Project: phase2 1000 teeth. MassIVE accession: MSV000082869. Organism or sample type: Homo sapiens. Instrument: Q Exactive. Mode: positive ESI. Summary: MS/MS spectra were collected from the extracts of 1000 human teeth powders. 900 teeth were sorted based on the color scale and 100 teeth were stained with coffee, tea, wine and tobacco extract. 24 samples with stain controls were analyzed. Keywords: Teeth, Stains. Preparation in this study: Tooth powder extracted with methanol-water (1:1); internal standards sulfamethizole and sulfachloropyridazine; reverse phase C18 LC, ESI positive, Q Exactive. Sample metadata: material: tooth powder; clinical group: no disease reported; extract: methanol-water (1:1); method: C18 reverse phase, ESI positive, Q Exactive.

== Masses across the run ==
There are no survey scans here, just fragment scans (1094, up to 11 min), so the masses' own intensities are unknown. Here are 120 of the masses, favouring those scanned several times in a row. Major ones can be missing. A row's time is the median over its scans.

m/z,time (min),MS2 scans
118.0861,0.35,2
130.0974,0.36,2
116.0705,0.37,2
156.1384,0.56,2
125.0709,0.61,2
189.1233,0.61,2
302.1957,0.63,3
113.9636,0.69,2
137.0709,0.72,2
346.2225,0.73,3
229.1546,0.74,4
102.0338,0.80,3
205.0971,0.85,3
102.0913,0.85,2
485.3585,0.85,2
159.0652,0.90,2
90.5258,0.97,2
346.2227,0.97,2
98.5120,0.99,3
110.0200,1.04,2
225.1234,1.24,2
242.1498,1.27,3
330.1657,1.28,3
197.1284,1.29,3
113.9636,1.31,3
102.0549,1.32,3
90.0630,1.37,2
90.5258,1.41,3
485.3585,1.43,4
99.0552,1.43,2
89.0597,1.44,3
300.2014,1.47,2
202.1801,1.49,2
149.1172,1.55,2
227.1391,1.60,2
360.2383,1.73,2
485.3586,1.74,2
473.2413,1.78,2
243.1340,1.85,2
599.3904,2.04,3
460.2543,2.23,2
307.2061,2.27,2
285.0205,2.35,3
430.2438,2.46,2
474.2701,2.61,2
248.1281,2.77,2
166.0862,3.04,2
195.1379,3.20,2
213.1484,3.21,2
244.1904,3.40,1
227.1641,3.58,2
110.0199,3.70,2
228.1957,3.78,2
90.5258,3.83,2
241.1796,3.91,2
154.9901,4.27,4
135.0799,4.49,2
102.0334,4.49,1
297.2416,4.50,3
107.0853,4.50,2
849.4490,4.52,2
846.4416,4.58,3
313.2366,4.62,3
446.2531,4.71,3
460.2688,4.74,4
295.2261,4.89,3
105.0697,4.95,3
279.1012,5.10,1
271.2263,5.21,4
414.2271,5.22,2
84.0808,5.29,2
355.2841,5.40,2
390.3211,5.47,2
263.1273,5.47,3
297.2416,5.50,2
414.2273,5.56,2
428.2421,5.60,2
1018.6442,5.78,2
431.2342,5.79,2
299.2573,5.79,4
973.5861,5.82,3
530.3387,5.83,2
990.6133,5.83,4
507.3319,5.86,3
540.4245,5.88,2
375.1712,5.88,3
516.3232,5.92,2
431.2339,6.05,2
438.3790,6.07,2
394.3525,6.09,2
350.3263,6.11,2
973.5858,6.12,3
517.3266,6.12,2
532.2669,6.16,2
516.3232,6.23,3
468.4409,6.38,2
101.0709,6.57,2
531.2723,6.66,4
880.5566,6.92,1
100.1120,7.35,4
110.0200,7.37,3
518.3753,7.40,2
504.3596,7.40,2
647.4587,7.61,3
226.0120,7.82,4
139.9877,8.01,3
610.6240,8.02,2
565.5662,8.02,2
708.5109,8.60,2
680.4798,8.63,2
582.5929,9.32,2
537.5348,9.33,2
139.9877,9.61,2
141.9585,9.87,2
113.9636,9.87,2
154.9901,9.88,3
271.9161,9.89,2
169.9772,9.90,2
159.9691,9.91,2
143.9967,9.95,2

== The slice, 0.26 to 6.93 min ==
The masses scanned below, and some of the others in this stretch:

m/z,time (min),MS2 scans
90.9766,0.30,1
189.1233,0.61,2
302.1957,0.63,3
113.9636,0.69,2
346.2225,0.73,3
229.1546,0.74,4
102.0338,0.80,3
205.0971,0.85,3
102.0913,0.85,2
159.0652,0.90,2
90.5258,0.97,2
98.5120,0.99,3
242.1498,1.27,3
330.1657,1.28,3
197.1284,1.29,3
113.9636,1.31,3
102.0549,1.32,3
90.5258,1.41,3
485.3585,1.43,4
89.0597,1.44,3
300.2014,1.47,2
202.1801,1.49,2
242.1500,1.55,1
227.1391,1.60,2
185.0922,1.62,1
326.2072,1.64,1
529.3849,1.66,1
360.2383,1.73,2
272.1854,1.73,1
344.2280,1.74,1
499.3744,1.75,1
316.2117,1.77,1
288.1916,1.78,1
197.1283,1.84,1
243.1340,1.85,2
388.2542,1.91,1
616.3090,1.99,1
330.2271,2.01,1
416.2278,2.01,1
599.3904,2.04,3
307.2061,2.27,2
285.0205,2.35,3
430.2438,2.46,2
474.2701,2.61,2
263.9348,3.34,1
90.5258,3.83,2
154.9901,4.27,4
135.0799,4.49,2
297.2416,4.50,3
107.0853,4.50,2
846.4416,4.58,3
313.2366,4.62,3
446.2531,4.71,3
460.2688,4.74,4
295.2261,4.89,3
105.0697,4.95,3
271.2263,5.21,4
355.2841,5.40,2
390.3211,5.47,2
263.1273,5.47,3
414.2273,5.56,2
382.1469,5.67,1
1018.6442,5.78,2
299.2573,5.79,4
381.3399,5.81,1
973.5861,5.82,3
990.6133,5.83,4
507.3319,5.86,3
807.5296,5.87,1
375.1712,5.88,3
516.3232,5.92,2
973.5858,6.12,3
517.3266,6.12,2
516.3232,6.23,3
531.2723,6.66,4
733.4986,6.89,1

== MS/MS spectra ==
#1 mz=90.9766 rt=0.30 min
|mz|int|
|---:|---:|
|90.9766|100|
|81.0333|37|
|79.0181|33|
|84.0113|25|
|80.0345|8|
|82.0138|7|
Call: Unknown.

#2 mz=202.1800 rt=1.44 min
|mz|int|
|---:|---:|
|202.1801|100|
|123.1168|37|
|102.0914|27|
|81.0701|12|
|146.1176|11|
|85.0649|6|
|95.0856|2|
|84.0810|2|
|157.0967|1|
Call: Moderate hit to 4-Hydroxy-1-(2-hydroxyethyl)-2,2,6,6-tetramethylpiperidine, C1C(O)CC(C)(C)N(CCO)C1(C)C; C11H23NO2 as [M+H]+. The formula is firmer than the structure.
Annotated peaks:
81.0701 C6H9+
84.0810 C5H10N+
85.0649 C5H9O+
102.0914 C5H12NO+
123.1168 C9H15+
146.1176 C7H16NO2+ (C4H8 lost)
202.1801 precursor

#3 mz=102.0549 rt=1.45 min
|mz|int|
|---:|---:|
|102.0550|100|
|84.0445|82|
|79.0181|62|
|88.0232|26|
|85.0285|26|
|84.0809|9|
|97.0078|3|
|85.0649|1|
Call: Likely formula C4H7NO2 ([M+H]+, ion C4H8NO2+). Estimated probability 0.99.
Annotated peaks:
84.0445 C4H6NO+ (H2O lost)
85.0285 C4H5O2+ (NH3 lost)
102.0550 precursor
Chance of each structure:
.gamma.-Amino-.beta.-hydroxybutyric acid, NCC(O)CC(=O)O as [M+H-H2O]+ 0.19
4-aminobut-2-enoic acid, NCC=CC(=O)O as [M+H]+ 0.04
3-iminobutanoic acid, CC(=N)CC(=O)O as [M+H]+ 0.03
other 0.74

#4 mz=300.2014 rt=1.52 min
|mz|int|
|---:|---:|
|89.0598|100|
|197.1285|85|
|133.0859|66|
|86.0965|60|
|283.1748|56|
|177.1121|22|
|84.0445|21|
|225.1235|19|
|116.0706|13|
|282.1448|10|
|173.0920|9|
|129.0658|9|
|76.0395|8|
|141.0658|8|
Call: Ion formula C12H30NO7+; adduct and structure open. Estimated probability 1.00.
Annotated peaks:
89.0598 C4H9O2+
133.0859 C6H13O3+
283.1748 C12H27O7+ (NH3 lost)

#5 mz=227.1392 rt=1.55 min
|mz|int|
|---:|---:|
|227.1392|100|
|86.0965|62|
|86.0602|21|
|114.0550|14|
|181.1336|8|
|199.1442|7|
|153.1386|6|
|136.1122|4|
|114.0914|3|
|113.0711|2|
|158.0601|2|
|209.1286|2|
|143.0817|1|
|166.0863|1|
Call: Likely formula C11H18N2O3 ([M+H]+, ion C11H19N2O3+). Estimated probability 0.96. Likely class: Carboxylic acids and derivatives.
Annotated peaks:
86.0602 C4H8NO+
86.0965 C5H12N+
114.0550 C5H8NO2+
114.0914 C6H12NO+
136.1122 C9H14N+ (C2H5NO3 lost)
153.1386 C9H17N2+ (C2H2O3 lost)
181.1336 C10H17N2O+ (CH2O2 lost)
199.1442 C10H19N2O2+ (CO lost)
227.1392 precursor
Chance of each structure for C11H18N2O3 [M+H]+:
CC(C)CC1NC(=O)C2C(O)CCN2C1=O 0.27
cyclo(L-Leu-L-4-Hyp), CC(C)CC1NC(=O)C2CC(O)CN2C1=O 0.12
cyclo(2-Hydroxy-Pro-Leu), CC(C)CC1NC(=O)C2(O)CCCN2C1=O 0.09
CCC(C)C1NC(=O)C2C(O)CCN2C1=O 0.06
CC(C)CC1N=C(O)C2CCC(O)N2C1=O 0.06
other 0.40

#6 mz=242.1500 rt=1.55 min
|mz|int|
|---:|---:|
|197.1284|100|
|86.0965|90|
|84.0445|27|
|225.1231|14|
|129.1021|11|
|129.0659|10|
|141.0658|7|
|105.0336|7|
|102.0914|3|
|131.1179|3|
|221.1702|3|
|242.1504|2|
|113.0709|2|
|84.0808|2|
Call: Ion formula C11H20N3O3+; adduct and structure open. Estimated probability 1.00. Likely class: Carboxylic acids and derivatives.
Annotated peaks:
84.0445 C4H6NO+
86.0965 C5H12N+
105.0336 C7H5O+
129.0659 C5H9N2O2+
129.1021 C6H13N2O+
141.0658 C6H9N2O2+
197.1284 C10H17N2O2+ (CH3NO lost)
225.1231 C11H17N2O3+ (NH3 lost)
242.1504 precursor

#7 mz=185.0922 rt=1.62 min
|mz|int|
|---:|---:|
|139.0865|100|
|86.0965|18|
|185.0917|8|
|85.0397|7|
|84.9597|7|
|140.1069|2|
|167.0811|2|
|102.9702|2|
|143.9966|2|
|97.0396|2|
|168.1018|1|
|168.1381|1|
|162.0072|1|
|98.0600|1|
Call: Likely formula C8H12N2O3 ([M+H]+, ion C8H13N2O3+). Estimated probability 0.86. Likely class: Carboxylic acids and derivatives.
Annotated peaks:
85.0397 C3H5N2O+
86.0965 C5H12N+ (C3HNO3 lost)
139.0865 C7H11N2O+ (CH2O2 lost)
185.0917 precursor
Chance of each structure for C8H12N2O3 [M+H]+:
2-[(2-isocyanoacetyl)amino]-3-methylbutanoic acid, [C-]#[N+]CC(=O)NC(C(=O)O)C(C)C 0.30
2-[(2-cyanoacetyl)amino]-3-methylbutanoic acid, CC(C)C(NC(=O)CC#N)C(=O)O 0.16
3-methyl-2-(2-oxo-1H-imidazol-3-yl)butanoic acid, CC(C)C(C(=O)O)n1cc[nH]c1=O 0.07
2-(2-oxo-1H-imidazol-3-yl)pentanoic acid, CCCC(C(=O)O)n1cc[nH]c1=O 0.04
other 0.43

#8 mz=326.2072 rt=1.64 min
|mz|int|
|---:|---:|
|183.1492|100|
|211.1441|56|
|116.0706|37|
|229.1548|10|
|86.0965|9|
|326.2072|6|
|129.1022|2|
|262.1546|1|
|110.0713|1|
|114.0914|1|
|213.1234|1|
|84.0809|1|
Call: Likely formula C16H27N3O4 ([M+H]+, ion C16H28N3O4+). Estimated probability 1.00.
Annotated peaks:
86.0965 C5H12N+
116.0706 C5H10NO2+
183.1492 C10H19N2O+
211.1441 C11H19N2O2+
229.1548 C11H21N2O3+ (C5H7NO lost)
326.2072 precursor
Chance of each structure for C16H27N3O4 [M+H]+:
Pro-Ile-Pro, CCC(C)C(NC(=O)C1CCCN1)C(=O)N1CCCC1C(=O)O 0.47
Pro-Leu-Pro, CC(C)CC(NC(=O)C1CCCN1)C(=O)N1CCCC1C(=O)O 0.14
other 0.39

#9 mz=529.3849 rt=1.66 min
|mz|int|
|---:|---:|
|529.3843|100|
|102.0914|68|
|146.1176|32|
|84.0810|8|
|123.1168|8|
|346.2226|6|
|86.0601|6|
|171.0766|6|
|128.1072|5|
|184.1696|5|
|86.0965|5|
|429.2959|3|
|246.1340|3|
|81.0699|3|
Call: Likely formula C28H52N2O7 ([M+H]+, ion C28H53N2O7+). Estimated probability 0.93.
Annotated peaks:
81.0699 C6H9+
84.0810 C5H10N+
86.0601 C4H8NO+
86.0965 C5H12N+
102.0914 C5H12NO+
123.1168 C9H15+
128.1072 C7H14NO+
146.1176 C7H16NO2+
171.0766 C7H11N2O3+
184.1696 C11H22NO+
246.1340 C11H20NO5+
346.2226 C17H32NO6+
429.2959 C22H41N2O6+
529.3843 precursor

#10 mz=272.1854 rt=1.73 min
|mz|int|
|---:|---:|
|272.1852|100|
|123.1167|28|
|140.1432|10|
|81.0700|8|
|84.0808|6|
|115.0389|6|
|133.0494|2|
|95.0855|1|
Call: Ion formula C14H26NO4+; adduct and structure open. Estimated probability 1.00.
Annotated peaks:
81.0700 C6H9+
84.0808 C5H10N+
95.0855 C7H11+
115.0389 C5H7O3+
123.1167 C9H15+
133.0494 C5H9O4+
140.1432 C9H18N+
272.1852 precursor

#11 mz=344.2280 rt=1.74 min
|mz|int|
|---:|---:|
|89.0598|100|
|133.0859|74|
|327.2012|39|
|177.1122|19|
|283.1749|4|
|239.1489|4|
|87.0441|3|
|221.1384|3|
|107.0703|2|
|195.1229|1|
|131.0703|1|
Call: Best structure, with high confidence: heptaethylene glycol, OCCOCCOCCOCCOCCOCCOCCO (C14H30O8, [M+NH4]+). Estimated probability 0.96. Likely class: Organooxygen compounds.
Annotated peaks:
89.0598 C4H9O2+ (piece *CCOCCO)
133.0859 C6H13O3+ (piece *CCOCCOCCO)
177.1122 C8H17O4+ (piece *CCOCCOCCOCCO)
327.2012 C14H31O8+ (NH3 lost)
Chance of each structure for C14H30O8 [M+NH4]+:
heptaethylene glycol, OCCOCCOCCOCCOCCOCCOCCO 0.96
other 0.04

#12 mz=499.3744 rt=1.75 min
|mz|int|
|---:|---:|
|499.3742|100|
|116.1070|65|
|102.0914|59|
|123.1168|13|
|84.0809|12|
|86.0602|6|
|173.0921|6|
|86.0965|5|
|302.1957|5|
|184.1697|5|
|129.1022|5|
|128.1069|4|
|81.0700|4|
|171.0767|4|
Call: Likely formula C27H50N2O6 ([M+H]+, ion C27H51N2O6+). Estimated probability 0.94.
Annotated peaks:
81.0700 C6H9+
84.0809 C5H10N+
86.0602 C4H8NO+
86.0965 C5H12N+
102.0914 C5H12NO+
116.1070 C6H14NO+
123.1168 C9H15+
128.1069 C7H14NO+
129.1022 C6H13N2O+
171.0767 C7H11N2O3+
173.0921 C7H13N2O3+
184.1697 C11H22NO+
302.1957 C15H28NO5+
499.3742 precursor

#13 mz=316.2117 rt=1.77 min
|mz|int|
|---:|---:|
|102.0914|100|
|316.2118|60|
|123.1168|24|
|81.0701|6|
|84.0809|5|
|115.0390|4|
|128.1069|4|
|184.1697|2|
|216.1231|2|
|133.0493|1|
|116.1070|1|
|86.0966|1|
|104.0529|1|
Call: Likely formula C16H29NO5 ([M+H]+, ion C16H30NO5+). Estimated probability 0.91.
Annotated peaks:
81.0701 C6H9+
84.0809 C5H10N+
102.0914 C5H12NO+
115.0390 C5H7O3+
123.1168 C9H15+
316.2118 precursor
Chance of each structure for C16H29NO5 [M+H]+:
COC(=O)CCC(=O)OCCN1C(C)(C)CC(O)CC1(C)C 0.11
CC1(C)CC(OC(=O)CCCC(=O)O)CC(C)(C)N1CCO (in silico) 0.03
COC(=O)CCC(=O)OC1CC(C)(C)N(CCO)C(C)(C)C1 (in silico) 0.03
other 0.83

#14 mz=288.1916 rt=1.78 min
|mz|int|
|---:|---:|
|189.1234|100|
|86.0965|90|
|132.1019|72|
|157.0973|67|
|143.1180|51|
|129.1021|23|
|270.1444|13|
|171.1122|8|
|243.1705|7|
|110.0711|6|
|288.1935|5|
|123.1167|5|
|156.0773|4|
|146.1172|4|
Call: Likely formula C13H25N3O4 ([M+H]+, ion C13H26N3O4+). Estimated probability 1.00.
Annotated peaks:
86.0965 C5H12N+
110.0711 C5H8N3+
123.1167 C9H15+
129.1021 C6H13N2O+
132.1019 C6H14NO2+
143.1180 C7H15N2O+
156.0773 C6H10N3O2+
157.0973 C7H13N2O2+
171.1122 C8H15N2O2+
189.1234 C8H17N2O3+ (C5H9NO lost)
243.1705 C12H23N2O3+ (CH3NO lost)
288.1935 precursor
Chance of each structure for C13H25N3O4 [M+H]+:
Val-Gly-Leu, CC(C)CC(NC(=O)CNC(=O)C(N)C(C)C)C(=O)O 0.23
Val-Gly-Ile, CCC(C)C(NC(=O)CNC(=O)C(N)C(C)C)C(=O)O 0.16
other 0.61

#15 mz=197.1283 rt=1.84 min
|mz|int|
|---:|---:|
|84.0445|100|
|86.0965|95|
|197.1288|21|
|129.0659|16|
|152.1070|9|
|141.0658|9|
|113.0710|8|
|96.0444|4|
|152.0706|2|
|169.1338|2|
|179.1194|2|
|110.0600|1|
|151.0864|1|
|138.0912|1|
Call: Ion formula C10H17N2O2+; adduct and structure open. Estimated probability 0.93. Likely class: Carboxylic acids and derivatives.
Annotated peaks:
84.0445 C4H6NO+
86.0965 C5H12N+
96.0444 C5H6NO+
113.0710 C5H9N2O+ (C5H8O lost)
129.0659 C5H9N2O2+ (C5H8 lost)
141.0658 C6H9N2O2+ (C4H8 lost)
152.1070 C9H14NO+ (CH3NO lost)
197.1288 precursor

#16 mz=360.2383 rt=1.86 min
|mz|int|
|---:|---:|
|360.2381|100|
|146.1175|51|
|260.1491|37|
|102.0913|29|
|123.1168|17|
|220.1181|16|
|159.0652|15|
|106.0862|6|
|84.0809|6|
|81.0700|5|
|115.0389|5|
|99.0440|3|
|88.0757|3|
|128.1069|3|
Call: Likely formula C18H33NO6 ([M+H]+, ion C18H34NO6+). Estimated probability 0.99. Likely class: Fatty Acyls.
Annotated peaks:
81.0700 C6H9+
84.0809 C5H10N+
88.0757 C4H10NO+
99.0440 C5H7O2+
102.0913 C5H12NO+
106.0862 C4H12NO2+
115.0389 C5H7O3+
123.1168 C9H15+
128.1069 C7H14NO+
146.1175 C7H16NO2+
159.0652 C7H11O4+
220.1181 C9H18NO5+
260.1491 C12H22NO5+
360.2381 precursor
Chance of each structure for C18H33NO6 [M+H]+:
COC(=O)CCC(=O)OCCOCCN1C(C)(C)CC(O)CC1(C)C (in silico) 0.13
COC(=O)CCC(=O)OC1CC(C)(C)N(OCC(C)(C)O)C(C)(C)C1 0.07
other 0.80

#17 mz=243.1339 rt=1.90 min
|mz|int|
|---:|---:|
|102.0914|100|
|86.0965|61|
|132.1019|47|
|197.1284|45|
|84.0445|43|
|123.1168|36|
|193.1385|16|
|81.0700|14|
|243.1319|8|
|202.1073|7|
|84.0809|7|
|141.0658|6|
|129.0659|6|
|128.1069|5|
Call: Likely formula C11H18N2O4 ([M+H]+, ion C11H19N2O4+). Estimated probability 0.89. Likely class: Carboxylic acids and derivatives.
Annotated peaks:
81.0700 C6H9+
84.0445 C4H6NO+
84.0809 C5H10N+
86.0965 C5H12N+
102.0914 C5H12NO+
123.1168 C9H15+
128.1069 C7H14NO+
129.0659 C5H9N2O2+
132.1019 C6H14NO2+
141.0658 C6H9N2O2+
197.1284 C10H17N2O2+ (CH2O2 lost)
202.1073 C9H16NO4+ (C2H3N lost)
243.1319 precursor
Chance of each structure for C11H18N2O4 [M+H]+:
CC(C)CC1NC(=O)C(CCC(=O)O)NC1=O 0.14
Pyroglutamylleucine, CC(C)CC(NC(=O)C1CCC(=O)N1)C(=O)O 0.06
3-(5-butan-2-yl-3,6-dioxopiperazin-2-yl)propanoic acid, CCC(C)C1NC(=O)C(CCC(=O)O)NC1=O 0.04
PyroglutamylIsoleucine, CCC(C)C(NC(=O)C1CCC(=O)N1)C(=O)O 0.03
other 0.73

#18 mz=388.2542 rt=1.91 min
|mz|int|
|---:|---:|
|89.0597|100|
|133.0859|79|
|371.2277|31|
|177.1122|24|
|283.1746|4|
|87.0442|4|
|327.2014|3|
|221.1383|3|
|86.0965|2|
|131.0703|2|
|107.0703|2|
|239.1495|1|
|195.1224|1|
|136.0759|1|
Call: Best structure, with high confidence: Octaethylene glycol, OCCOCCOCCOCCOCCOCCOCCOCCO (C16H34O9, [M+NH4]+). Estimated probability 0.91.
Annotated peaks:
89.0597 C4H9O2+ (piece *CCOCCO)
133.0859 C6H13O3+ (piece *CCOCCOCCO)
177.1122 C8H17O4+ (piece *CCOCCOCCOCCO)
283.1746 C12H27O7+ (piece *OCCOCCOCCOCCOCCOCCO)
371.2277 C16H35O9+ (NH3 lost)
Chance of each structure for C16H34O9 [M+NH4]+:
Octaethylene glycol, OCCOCCOCCOCCOCCOCCOCCOCCO 0.91
other 0.09

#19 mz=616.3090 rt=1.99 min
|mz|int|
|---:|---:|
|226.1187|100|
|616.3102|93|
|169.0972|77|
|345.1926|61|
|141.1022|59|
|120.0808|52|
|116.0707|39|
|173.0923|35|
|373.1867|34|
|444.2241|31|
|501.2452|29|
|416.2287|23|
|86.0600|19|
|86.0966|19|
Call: Likely formula C29H41N7O8 ([M+H]+, ion C29H42N7O8+). Estimated probability 0.95.
Annotated peaks:
86.0600 C4H8NO+
86.0966 C5H12N+
116.0707 C5H10NO2+
120.0808 C8H10N+
141.1022 C7H13N2O+
169.0972 C8H13N2O2+
173.0923 C7H13N2O3+
226.1187 C10H16N3O3+
345.1926 C18H25N4O3+
444.2241 C22H30N5O5+
501.2452 C24H33N6O6+
616.3102 precursor
Chance of each structure for C29H41N7O8 [M+H]+:
CC(NC(=O)C1CCCN1)C(=O)NCC(=O)NC(Cc1ccccc1)C(=O)NC(C)C(=O)NCC(=O)N1CCCC1C(=O)O (in silico) 0.18
other 0.82

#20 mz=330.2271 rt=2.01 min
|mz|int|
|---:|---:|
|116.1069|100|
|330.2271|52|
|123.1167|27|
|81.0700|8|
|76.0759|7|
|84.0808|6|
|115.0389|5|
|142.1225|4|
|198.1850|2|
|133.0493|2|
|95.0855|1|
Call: Likely formula C17H31NO5 ([M+H]+, ion C17H32NO5+). Estimated probability 0.97. Likely class: Fatty Acyls.
Annotated peaks:
76.0759 C3H10NO+
81.0700 C6H9+
84.0808 C5H10N+
115.0389 C5H7O3+
116.1069 C6H14NO+
123.1167 C9H15+
142.1225 C8H16NO+
330.2271 precursor
Chance of each structure for C17H31NO5 [M+H]+:
COCCN1C(C)(C)CC(OC(=O)CCCC(=O)O)CC1(C)C (in silico) 0.09
COCCN1C(C)(C)CC(OC(=O)CCC(=O)OC)CC1(C)C (in silico) 0.06
other 0.85

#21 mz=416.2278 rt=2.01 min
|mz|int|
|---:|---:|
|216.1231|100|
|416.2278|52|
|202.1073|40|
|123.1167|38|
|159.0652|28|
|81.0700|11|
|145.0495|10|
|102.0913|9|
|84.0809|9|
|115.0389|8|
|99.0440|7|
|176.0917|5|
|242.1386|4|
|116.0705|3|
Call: Likely formula C20H33NO8 ([M+H]+, ion C20H34NO8+). Estimated probability 0.95.
Annotated peaks:
81.0700 C6H9+
84.0809 C5H10N+
99.0440 C5H7O2+
102.0913 C5H12NO+
115.0389 C5H7O3+
123.1167 C9H15+
145.0495 C6H9O4+
159.0652 C7H11O4+
176.0917 C7H14NO4+
202.1073 C9H16NO4+
216.1231 C10H18NO4+
242.1386 C12H20NO4+
416.2278 precursor

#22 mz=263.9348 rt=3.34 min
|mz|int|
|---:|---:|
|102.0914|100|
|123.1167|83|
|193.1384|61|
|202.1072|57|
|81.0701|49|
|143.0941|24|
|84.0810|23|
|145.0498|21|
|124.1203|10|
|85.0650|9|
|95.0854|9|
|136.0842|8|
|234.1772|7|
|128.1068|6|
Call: No annotation.

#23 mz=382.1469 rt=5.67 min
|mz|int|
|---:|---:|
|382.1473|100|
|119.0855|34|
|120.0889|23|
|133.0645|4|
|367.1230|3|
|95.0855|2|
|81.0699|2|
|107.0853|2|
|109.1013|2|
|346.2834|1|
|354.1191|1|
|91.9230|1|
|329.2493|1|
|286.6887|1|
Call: By mass alone: 119.0855 C9H11+, 109.1013 C8H13+, 107.0853 C8H11+, 95.0855 C7H11+, 81.0699 C6H9+.

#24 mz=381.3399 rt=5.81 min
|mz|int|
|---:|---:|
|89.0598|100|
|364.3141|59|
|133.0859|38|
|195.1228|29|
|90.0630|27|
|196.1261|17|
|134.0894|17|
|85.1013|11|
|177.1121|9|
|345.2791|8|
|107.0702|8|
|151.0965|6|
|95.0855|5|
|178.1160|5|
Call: [M+NH4]+ of C20H42O5; a weak lead is 3,6,9,12-Tetraoxatetracosan-1-ol, CCCCCCCCCCCCOCCOCCOCCOCCO or something close to it. The selected precursor is its M+1 isotope peak. Estimated probability 0.66.

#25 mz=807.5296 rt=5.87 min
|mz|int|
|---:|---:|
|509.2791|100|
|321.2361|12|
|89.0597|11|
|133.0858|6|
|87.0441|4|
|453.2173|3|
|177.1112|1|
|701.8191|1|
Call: By mass alone: 133.0858 C6H13O3+, 89.0597 C4H9O2+.

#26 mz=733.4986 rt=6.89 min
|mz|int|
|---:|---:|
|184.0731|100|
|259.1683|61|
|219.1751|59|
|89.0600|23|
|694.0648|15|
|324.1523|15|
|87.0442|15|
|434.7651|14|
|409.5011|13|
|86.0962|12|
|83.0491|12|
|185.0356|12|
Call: Formula candidates: C41H69N2O9+ 0.17. By mass alone: 89.0600 C4H9O2+, 87.0442 C4H7O2+, 86.0962 C5H12N+, 83.0491 C5H7O+. Often a marker: 89.0600 (polyethylene glycol unit); isomers are possible.

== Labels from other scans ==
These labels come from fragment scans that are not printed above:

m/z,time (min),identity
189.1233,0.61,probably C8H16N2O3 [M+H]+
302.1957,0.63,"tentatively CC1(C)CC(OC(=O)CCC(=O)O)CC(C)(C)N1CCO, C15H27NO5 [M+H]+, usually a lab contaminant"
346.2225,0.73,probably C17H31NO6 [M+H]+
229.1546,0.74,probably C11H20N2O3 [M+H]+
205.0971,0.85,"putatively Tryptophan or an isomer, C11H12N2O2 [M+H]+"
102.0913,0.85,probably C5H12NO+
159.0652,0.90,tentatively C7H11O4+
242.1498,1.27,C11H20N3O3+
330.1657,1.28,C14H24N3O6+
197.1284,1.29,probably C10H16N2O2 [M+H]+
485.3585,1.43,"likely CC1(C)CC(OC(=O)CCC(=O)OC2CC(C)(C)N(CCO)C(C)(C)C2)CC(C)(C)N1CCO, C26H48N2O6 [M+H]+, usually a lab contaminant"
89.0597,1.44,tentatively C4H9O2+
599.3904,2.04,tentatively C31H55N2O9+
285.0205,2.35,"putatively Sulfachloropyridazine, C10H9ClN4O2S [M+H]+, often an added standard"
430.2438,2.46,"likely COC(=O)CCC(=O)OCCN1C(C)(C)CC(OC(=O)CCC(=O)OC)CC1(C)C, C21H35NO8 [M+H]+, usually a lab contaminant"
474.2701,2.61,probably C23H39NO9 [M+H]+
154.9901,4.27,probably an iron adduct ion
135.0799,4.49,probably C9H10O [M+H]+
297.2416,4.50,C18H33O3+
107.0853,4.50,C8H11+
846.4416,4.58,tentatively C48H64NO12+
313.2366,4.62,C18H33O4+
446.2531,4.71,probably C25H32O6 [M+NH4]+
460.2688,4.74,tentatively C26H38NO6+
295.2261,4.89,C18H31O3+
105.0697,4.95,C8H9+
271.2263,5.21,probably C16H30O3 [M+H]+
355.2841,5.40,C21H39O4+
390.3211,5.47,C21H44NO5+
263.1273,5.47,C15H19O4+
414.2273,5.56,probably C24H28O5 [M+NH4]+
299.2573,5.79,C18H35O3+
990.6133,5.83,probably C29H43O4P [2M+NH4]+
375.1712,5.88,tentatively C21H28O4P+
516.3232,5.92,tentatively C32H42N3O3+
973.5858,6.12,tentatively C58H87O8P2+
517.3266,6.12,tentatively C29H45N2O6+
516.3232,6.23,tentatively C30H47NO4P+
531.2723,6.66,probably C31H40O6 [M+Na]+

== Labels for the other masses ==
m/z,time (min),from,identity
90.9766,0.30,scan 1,no label
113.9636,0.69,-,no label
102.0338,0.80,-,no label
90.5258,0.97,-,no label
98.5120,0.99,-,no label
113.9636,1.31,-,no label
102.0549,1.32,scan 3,probably C4H7NO2 [M+H]+
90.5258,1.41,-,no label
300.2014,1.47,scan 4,"C12H30NO7+, in a PEG-type series, so probably a contaminant"
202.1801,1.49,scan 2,"tentatively 4-Hydroxy-1-(2-hydroxyethyl)-2,2,6,6-tetramethylpiperidine or an isomer, C11H23NO2 [M+H]+, usually a lab contaminant"
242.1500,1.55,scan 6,C11H20N3O3+
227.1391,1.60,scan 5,probably C11H18N2O3 [M+H]+
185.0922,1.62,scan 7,probably C8H12N2O3 [M+H]+
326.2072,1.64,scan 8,probably C16H27N3O4 [M+H]+
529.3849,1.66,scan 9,probably C28H52N2O7 [M+H]+
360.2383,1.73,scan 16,probably C18H33NO6 [M+H]+
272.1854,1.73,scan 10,C14H26NO4+
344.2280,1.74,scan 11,"heptaethylene glycol, C14H30O8 [M+NH4]+, usually a lab contaminant"
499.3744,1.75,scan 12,probably C27H50N2O6 [M+H]+
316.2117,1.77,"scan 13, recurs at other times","probably C16H29NO5 [M+H]+ (perhaps background, or a peak's tail)"
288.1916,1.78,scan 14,probably C13H25N3O4 [M+H]+
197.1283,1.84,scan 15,C10H17N2O2+
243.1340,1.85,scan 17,probably C11H18N2O4 [M+H]+
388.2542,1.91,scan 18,"Octaethylene glycol, C16H34O9 [M+NH4]+, usually a lab contaminant"
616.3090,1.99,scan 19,probably C29H41N7O8 [M+H]+
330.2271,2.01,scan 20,probably C17H31NO5 [M+H]+
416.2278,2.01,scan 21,probably C20H33NO8 [M+H]+
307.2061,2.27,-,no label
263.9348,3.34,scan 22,no label
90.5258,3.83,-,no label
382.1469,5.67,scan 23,no label
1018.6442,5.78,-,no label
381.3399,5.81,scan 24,perhaps an isotope peak of C20H46NO5+
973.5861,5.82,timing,probably [2M+H]+ of the molecule that gives 990.6133 (C29H43O4P)
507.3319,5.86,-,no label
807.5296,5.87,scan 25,no label
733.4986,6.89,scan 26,no label

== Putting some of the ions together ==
- At 5.83 min, 2 masses probably come from one molecule, C29H43O4P: 990.6133 [2M+NH4]+ and 973.5861 [2M+H]+.